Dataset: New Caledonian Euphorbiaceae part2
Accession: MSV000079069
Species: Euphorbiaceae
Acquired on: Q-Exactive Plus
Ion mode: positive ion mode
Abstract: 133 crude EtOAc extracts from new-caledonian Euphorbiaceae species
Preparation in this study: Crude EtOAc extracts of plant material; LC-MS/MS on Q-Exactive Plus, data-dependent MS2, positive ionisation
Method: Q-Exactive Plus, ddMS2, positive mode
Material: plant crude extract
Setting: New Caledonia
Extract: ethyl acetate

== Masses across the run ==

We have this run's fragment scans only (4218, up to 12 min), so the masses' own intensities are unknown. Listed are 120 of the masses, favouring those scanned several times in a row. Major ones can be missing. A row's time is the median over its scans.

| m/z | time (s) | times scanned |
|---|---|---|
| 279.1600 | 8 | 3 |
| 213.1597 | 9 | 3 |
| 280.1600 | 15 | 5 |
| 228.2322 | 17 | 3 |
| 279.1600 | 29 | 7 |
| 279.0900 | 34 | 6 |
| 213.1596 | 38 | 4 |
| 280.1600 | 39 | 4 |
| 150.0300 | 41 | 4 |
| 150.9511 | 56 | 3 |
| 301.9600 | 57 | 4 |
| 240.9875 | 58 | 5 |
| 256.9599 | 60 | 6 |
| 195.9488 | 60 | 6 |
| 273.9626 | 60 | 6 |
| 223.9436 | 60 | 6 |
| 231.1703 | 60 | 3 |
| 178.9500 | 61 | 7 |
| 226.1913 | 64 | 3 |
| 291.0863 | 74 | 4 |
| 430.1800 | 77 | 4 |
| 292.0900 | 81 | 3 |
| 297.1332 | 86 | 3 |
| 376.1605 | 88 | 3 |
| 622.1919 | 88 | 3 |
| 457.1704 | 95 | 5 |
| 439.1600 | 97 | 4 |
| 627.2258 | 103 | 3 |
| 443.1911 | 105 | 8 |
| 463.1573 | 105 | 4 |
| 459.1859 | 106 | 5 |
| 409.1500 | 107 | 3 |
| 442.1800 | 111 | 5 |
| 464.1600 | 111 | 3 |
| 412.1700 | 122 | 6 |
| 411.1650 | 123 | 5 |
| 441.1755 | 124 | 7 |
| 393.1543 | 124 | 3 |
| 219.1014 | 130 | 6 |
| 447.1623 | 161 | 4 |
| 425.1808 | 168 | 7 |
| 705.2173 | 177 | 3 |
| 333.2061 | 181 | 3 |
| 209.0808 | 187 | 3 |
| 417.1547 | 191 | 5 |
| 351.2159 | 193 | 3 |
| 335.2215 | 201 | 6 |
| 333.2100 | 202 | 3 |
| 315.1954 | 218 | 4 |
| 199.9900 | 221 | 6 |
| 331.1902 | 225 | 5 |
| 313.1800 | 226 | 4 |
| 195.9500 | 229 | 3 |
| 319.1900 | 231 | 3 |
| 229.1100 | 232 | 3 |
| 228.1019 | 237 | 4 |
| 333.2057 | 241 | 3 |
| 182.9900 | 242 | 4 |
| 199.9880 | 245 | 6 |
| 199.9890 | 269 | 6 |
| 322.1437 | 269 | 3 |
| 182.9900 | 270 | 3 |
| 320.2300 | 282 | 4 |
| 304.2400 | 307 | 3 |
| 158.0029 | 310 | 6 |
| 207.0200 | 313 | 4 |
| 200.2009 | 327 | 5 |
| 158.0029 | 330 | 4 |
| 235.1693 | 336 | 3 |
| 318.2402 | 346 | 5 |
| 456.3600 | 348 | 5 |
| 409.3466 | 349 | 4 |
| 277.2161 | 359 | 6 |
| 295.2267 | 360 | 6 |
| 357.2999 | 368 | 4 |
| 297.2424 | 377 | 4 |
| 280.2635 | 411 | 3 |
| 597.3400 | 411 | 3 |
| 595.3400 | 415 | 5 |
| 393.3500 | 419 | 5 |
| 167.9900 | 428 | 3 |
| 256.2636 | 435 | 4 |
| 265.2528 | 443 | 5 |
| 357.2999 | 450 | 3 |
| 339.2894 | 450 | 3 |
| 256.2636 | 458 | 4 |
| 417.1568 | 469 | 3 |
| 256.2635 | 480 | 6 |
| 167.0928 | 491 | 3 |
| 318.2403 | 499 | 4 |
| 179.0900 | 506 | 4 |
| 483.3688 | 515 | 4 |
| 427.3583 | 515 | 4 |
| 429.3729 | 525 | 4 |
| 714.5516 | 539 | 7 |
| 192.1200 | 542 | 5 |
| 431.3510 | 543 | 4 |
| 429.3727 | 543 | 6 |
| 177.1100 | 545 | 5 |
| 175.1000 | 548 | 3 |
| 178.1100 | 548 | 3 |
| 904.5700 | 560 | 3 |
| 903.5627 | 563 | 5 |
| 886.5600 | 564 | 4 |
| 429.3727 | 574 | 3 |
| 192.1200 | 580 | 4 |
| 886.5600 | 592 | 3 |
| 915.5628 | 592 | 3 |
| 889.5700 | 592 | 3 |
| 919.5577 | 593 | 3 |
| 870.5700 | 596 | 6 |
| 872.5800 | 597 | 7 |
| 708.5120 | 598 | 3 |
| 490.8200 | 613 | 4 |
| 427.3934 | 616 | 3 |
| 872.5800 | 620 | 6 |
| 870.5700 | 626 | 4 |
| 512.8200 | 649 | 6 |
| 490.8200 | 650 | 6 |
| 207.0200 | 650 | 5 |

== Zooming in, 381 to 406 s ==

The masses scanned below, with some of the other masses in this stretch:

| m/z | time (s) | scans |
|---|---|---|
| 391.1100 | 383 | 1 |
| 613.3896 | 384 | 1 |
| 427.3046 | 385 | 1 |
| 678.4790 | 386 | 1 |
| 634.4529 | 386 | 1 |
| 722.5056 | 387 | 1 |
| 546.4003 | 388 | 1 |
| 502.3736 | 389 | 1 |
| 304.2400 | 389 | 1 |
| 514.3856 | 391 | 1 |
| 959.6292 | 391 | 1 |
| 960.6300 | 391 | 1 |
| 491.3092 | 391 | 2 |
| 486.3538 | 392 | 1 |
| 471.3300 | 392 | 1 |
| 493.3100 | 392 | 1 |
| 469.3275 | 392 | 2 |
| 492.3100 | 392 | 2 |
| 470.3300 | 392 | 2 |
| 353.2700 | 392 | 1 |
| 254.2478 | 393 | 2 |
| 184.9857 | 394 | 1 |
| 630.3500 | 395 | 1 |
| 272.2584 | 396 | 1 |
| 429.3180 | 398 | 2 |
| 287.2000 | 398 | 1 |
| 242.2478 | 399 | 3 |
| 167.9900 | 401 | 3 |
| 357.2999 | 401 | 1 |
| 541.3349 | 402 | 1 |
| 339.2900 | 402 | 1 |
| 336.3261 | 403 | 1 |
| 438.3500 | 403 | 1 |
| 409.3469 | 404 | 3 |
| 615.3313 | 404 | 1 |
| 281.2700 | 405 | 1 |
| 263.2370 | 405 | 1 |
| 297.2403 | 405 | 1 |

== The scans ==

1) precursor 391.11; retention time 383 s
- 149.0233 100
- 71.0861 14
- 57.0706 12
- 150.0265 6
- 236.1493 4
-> Small ions: 149.0233 C8H5O3+, 71.0861 C5H11+. No formula scored well. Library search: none.

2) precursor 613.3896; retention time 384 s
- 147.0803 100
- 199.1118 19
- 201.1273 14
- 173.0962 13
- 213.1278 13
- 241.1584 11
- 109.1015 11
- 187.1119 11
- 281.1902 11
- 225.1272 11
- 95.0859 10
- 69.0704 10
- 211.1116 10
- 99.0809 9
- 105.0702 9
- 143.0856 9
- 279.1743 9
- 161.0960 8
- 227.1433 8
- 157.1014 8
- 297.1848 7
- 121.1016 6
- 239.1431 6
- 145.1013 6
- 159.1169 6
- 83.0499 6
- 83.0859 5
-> Small ions: 161.0960 C11H13O+, 159.1169 C12H15+, 157.1014 C12H13+, 147.0803 C10H11O+, 145.1013 C11H13+, 143.0856 C11H11+, 121.1016 C9H13+, 109.1015 C8H13+, 105.0702 C8H9+, 99.0809 C6H11O+, 95.0859 C7H11+, 83.0859 C6H11+, 69.0704 C5H9+. No formula scored well. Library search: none.

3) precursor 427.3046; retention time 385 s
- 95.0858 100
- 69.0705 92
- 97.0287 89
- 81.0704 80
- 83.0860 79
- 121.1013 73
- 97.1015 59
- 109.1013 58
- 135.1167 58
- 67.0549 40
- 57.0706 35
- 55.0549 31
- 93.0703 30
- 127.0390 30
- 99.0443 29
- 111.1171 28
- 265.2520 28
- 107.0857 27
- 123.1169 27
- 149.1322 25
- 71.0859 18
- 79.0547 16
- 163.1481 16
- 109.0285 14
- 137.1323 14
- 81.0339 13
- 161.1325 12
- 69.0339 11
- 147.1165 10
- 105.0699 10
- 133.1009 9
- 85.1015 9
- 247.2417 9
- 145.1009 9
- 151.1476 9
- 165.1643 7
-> Small ions: 165.1643 C12H21+, 163.1481 C12H19+, 161.1325 C12H17+, 137.1323 C10H17+, 135.1167 C10H15+, 127.0390 C6H7O3+, 123.1169 C9H15+, 121.1013 C9H13+, 111.1171 C8H15+, 109.1013 C8H13+, 109.0285 C6H5O2+, 107.0857 C8H11+, 105.0699 C8H9+, 99.0443 C5H7O2+, 97.1015 C7H13+, 97.0287 C5H5O2+, 95.0858 C7H11+, 93.0703 C7H9+, 85.1015 C6H13+, 83.0860 C6H11+, 81.0704 C6H9+, 81.0339 C5H5O+, 79.0547 C6H7+, 71.0859 C5H11+, 69.0705 C5H9+, 69.0339 C4H5O+. No formula scored well. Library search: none.

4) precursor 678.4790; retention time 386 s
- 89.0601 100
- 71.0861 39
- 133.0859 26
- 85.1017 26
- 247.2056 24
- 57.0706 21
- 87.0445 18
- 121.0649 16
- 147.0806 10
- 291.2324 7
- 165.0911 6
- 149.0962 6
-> Small ions: 149.0962 C10H13O+, 133.0859 C6H13O3+, 121.0649 C8H9O+, 89.0601 C4H9O2+, 87.0445 C4H7O2+, 85.1017 C6H13+, 71.0861 C5H11+. No formula scored well. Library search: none.

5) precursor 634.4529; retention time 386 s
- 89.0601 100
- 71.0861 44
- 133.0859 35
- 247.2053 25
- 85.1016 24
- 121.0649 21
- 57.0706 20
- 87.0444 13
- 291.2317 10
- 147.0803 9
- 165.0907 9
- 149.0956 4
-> Level 2: Nonoxynol-9 | C33H60O10 | [M+NH4]+ | CCCCCCCCCc1ccc(OCCOCCOCCOCCOCCOCCOCCOCCOCCO)cc1. (Phenol ethers).
Assigned peaks: 57.0706: C4H9+ | 71.0861: C5H11+ | 85.1016: C6H13+ | 87.0444: C4H7O2+ | 89.0601: C4H9O2+ | 121.0649: C8H9O+ | 133.0859: C6H13O3+ | 147.0803: C10H11O+ | 149.0956: C10H13O+ | 165.0907: C10H13O2+ | 247.2053: C17H27O+ | 291.2317: C19H31O2+

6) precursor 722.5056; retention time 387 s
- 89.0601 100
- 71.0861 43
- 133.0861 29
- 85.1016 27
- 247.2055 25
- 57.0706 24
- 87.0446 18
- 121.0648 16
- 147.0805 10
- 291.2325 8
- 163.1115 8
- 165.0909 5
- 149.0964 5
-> Small ions: 147.0805 C10H11O+, 133.0861 C6H13O3+, 121.0648 C8H9O+, 89.0601 C4H9O2+, 87.0446 C4H7O2+, 85.1016 C6H13+. No formula scored well. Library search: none.

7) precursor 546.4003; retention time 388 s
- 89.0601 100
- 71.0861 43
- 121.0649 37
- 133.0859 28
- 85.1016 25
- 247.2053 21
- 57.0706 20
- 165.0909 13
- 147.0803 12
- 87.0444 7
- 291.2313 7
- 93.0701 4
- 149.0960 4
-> Small ions: 147.0803 C10H11O+, 133.0859 C6H13O3+, 121.0649 C8H9O+, 89.0601 C4H9O2+, 87.0444 C4H7O2+, 85.1016 C6H13+, 71.0861 C5H11+. No formula scored well. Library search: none.

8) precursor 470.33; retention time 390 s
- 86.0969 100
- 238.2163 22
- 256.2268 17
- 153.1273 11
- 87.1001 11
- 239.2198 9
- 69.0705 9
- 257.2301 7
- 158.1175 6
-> Small ions: 158.1175 C8H16NO2+, 153.1273 C10H17O+, 86.0969 C5H12N+, 69.0705 C5H9+. No formula scored well. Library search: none.

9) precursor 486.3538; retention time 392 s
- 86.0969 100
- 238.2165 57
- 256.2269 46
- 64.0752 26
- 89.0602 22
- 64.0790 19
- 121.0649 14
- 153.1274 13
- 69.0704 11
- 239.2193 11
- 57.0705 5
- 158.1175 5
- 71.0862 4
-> Small ions: 158.1175 C8H16NO2+, 153.1274 C10H17O+, 121.0649 C8H9O+, 89.0602 C4H9O2+, 86.0969 C5H12N+, 69.0704 C5H9+. No formula scored well. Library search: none.

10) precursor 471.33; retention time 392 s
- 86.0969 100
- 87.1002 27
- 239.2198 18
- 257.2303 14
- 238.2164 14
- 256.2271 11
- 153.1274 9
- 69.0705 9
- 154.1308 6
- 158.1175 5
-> Small ions: 158.1175 C8H16NO2+, 153.1274 C10H17O+, 86.0969 C5H12N+, 69.0705 C5H9+. No formula scored well. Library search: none.

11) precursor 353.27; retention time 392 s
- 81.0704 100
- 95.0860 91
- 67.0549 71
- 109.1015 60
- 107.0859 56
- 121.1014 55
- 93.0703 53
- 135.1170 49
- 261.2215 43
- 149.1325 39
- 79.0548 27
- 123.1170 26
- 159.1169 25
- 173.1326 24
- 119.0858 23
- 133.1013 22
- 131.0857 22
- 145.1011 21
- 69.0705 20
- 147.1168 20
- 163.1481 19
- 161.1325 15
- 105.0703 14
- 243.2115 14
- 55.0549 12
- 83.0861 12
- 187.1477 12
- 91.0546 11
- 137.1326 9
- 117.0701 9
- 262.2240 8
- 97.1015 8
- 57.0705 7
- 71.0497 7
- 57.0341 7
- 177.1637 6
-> Lipid MG 18:3 (C21H36O4, [M+H]+), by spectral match.
Assigned peaks: 55.0549: C4H7+ | 57.0341: C3H5O+ | 57.0705: C4H9+ | 67.0549: C5H7+ | 69.0705: C5H9+ | 71.0497: C4H7O+ | 79.0548: C6H7+ | 81.0704: C6H9+ | 83.0861: C6H11+ | 91.0546: C7H7+ | 93.0703: C7H9+ | 95.0860: C7H11+ | 97.1015: C7H13+ | 105.0703: C8H9+ | 107.0859: C8H11+ | 109.1015: C8H13+ | 117.0701: C9H9+ | 119.0858: C9H11+ | 121.1014: C9H13+ | 123.1170: C9H15+ | 131.0857: C10H11+ | 133.1013: C10H13+ | 135.1170: C10H15+ | 137.1326: C10H17+ | 145.1011: C11H13+ | 147.1168: C11H15+ | 149.1325: C11H17+ | 159.1169: C12H15+ | 161.1325: C12H17+ | 163.1481: C12H19+ | 173.1326: C13H17+ | 177.1637: C13H21+ | 187.1477: C14H19+ | 243.2115: C18H27+ | 261.2215: C18H29O+ loss of C3H8O3

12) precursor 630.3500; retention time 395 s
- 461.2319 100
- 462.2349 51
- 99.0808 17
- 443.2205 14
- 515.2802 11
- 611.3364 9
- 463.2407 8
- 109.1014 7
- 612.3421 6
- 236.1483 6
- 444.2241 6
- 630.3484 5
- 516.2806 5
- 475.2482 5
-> Small ions: 109.1014 C8H13+, 99.0808 C6H11O+. No formula scored well. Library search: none.

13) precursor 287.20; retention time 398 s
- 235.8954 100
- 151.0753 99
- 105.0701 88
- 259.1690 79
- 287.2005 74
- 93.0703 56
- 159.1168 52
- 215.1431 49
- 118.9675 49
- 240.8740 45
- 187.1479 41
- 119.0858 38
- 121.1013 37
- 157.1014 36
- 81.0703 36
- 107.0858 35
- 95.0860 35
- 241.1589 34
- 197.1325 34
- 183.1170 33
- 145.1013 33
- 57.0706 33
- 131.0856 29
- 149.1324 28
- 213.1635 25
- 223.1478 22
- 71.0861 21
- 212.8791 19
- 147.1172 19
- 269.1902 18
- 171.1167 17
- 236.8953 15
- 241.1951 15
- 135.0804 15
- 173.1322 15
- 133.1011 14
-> Small ions: 171.1167 C13H15+, 159.1168 C12H15+, 157.1014 C12H13+, 149.1324 C11H17+, 147.1172 C11H15+, 145.1013 C11H13+, 135.0804 C9H11O+, 133.1011 C10H13+, 131.0856 C10H11+, 121.1013 C9H13+, 119.0858 C9H11+, 107.0858 C8H11+, 105.0701 C8H9+, 95.0860 C7H11+, 93.0703 C7H9+, 81.0703 C6H9+, 71.0861 C5H11+. No formula scored well. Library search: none.

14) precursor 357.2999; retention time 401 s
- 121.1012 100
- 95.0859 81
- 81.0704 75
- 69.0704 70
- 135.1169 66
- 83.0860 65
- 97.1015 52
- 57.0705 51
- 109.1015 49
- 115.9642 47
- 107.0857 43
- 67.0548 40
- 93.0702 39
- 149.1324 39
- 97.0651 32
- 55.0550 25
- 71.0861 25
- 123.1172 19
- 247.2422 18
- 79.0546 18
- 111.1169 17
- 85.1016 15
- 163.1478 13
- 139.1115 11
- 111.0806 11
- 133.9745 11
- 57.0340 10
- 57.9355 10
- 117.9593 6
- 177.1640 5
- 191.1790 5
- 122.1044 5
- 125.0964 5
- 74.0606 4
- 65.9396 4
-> C21H40O4, seen as [M+H]+: MG 18:1. Belongs to monoacylglycerol.
Assigned peaks: 55.0550: C4H7+ | 57.0340: C3H5O+ | 57.0705: C4H9+ | 67.0548: C5H7+ | 69.0704: C5H9+ | 71.0861: C5H11+ | 79.0546: C6H7+ | 81.0704: C6H9+ | 83.0860: C6H11+ | 85.1016: C6H13+ | 93.0702: C7H9+ | 95.0859: C7H11+ | 97.0651: C6H9O+ | 97.1015: C7H13+ | 107.0857: C8H11+ | 109.1015: C8H13+ | 111.0806: C7H11O+ | 111.1169: C8H15+ | 121.1012: C9H13+ | 123.1172: C9H15+ | 125.0964: C8H13O+ | 135.1169: C10H15+ | 139.1115: C9H15O+ | 149.1324: C11H17+ | 163.1478: C12H19+ | 177.1640: C13H21+ | 191.1790: C14H23+ | 247.2422: C18H31+

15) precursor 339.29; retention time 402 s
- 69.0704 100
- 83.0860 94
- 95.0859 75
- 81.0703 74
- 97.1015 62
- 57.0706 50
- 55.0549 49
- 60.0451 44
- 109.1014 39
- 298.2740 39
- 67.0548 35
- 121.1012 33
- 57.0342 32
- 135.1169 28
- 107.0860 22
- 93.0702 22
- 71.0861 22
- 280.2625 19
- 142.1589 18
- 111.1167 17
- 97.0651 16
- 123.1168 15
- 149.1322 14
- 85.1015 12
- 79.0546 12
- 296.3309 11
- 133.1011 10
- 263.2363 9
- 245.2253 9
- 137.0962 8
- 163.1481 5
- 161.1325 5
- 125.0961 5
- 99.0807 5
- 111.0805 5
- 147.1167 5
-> Comes out with scan 14, and together they fit one molecule, C21H40O4, as [M+H]+ there and [M+H-H2O]+ here. [M+H-H2O]+ of MG 18:1, C21H40O4; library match, given at the level the spectrum supports.
Assigned peaks: 55.0549: C4H7+ | 57.0342: C3H5O+ | 57.0706: C4H9+ | 67.0548: C5H7+ | 69.0704: C5H9+ | 71.0861: C5H11+ | 79.0546: C6H7+ | 81.0703: C6H9+ | 83.0860: C6H11+ | 85.1015: C6H13+ | 93.0702: C7H9+ | 95.0859: C7H11+ | 97.0651: C6H9O+ | 97.1015: C7H13+ | 99.0807: C6H11O+ | 107.0860: C8H11+ | 109.1014: C8H13+ | 111.0805: C7H11O+ | 111.1167: C8H15+ | 121.1012: C9H13+ | 123.1168: C9H15+ | 125.0961: C8H13O+ | 135.1169: C10H15+ | 147.1167: C11H15+ | 149.1322: C11H17+ | 163.1481: C12H19+

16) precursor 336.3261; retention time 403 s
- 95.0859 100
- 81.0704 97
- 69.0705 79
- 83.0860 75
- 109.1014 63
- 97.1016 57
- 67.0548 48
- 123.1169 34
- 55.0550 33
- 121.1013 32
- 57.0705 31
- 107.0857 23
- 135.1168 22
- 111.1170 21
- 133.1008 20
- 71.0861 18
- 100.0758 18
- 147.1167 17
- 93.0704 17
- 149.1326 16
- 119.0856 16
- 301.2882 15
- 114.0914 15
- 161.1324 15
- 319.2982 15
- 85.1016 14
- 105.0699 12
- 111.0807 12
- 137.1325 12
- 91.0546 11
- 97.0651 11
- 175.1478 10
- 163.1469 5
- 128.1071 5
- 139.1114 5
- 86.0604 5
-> Small ions: 149.1326 C11H17+, 137.1325 C10H17+, 135.1168 C10H15+, 128.1071 C7H14NO+, 123.1169 C9H15+, 121.1013 C9H13+, 119.0856 C9H11+, 114.0914 C6H12NO+, 111.1170 C8H15+, 111.0807 C7H11O+, 109.1014 C8H13+, 107.0857 C8H11+, 105.0699 C8H9+, 100.0758 C5H10NO+, 97.1016 C7H13+, 97.0651 C6H9O+, 95.0859 C7H11+, 93.0704 C7H9+, 91.0546 C7H7+, 85.1016 C6H13+, 83.0860 C6H11+, 81.0704 C6H9+, 69.0705 C5H9+. No formula scored well. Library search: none.

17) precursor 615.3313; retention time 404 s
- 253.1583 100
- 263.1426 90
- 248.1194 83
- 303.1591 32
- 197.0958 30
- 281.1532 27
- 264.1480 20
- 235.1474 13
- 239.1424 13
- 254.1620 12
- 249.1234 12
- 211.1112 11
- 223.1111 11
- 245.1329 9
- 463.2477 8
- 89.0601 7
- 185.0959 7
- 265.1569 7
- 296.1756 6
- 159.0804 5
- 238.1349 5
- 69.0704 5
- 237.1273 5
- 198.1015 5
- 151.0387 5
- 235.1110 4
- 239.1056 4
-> Small ions: 159.0804 C11H11O+, 89.0601 C4H9O2+, 69.0704 C5H9+. No formula scored well. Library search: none.

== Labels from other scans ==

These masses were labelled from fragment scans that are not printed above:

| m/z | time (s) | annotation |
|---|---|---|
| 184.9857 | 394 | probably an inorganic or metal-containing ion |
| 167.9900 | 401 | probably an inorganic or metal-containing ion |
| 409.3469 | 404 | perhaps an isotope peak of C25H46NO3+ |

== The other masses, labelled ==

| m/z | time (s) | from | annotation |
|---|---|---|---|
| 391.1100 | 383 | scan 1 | unknown |
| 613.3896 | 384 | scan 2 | unknown |
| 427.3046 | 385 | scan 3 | unknown |
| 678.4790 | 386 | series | probably an ethoxylated polymer, one of a series with steps of C2H4O |
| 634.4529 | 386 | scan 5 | putatively Nonoxynol-9, C33H60O10 [M+NH4]+, usually a lab contaminant |
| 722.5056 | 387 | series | probably an ethoxylated polymer, one of a series with steps of C2H4O |
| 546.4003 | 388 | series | probably an ethoxylated polymer, one of a series with steps of C2H4O |
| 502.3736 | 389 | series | probably an ethoxylated polymer, one of a series with steps of C2H4O |
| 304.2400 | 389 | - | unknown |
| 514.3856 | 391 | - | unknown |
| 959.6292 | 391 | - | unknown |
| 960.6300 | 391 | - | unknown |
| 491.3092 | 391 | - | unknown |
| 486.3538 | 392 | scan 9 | unknown |
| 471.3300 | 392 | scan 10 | unknown |
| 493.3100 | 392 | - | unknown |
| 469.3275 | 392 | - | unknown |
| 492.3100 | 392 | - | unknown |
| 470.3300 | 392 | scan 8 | unknown |
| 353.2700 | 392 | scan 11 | putatively MG 18:3, C21H36O4 [M+H]+ |
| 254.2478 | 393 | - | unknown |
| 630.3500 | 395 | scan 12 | unknown |
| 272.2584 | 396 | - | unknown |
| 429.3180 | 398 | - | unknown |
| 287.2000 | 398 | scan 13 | unknown |
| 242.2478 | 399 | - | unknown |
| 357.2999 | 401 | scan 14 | putatively MG 18:1, C21H40O4 [M+H]+ |
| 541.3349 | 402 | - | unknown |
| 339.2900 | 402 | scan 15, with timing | probably [M+H-H2O]+ of the molecule that gives 357.2999 (putatively MG 18:1) |
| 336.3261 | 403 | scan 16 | unknown |
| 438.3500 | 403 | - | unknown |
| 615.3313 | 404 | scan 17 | unknown |
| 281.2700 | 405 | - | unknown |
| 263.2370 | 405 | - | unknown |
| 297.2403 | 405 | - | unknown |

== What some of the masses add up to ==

- At 401 s, 2 masses probably come from one molecule, putatively MG 18:1 (C21H40O4): 357.2999 [M+H]+ and 339.2900 [M+H-H2O]+.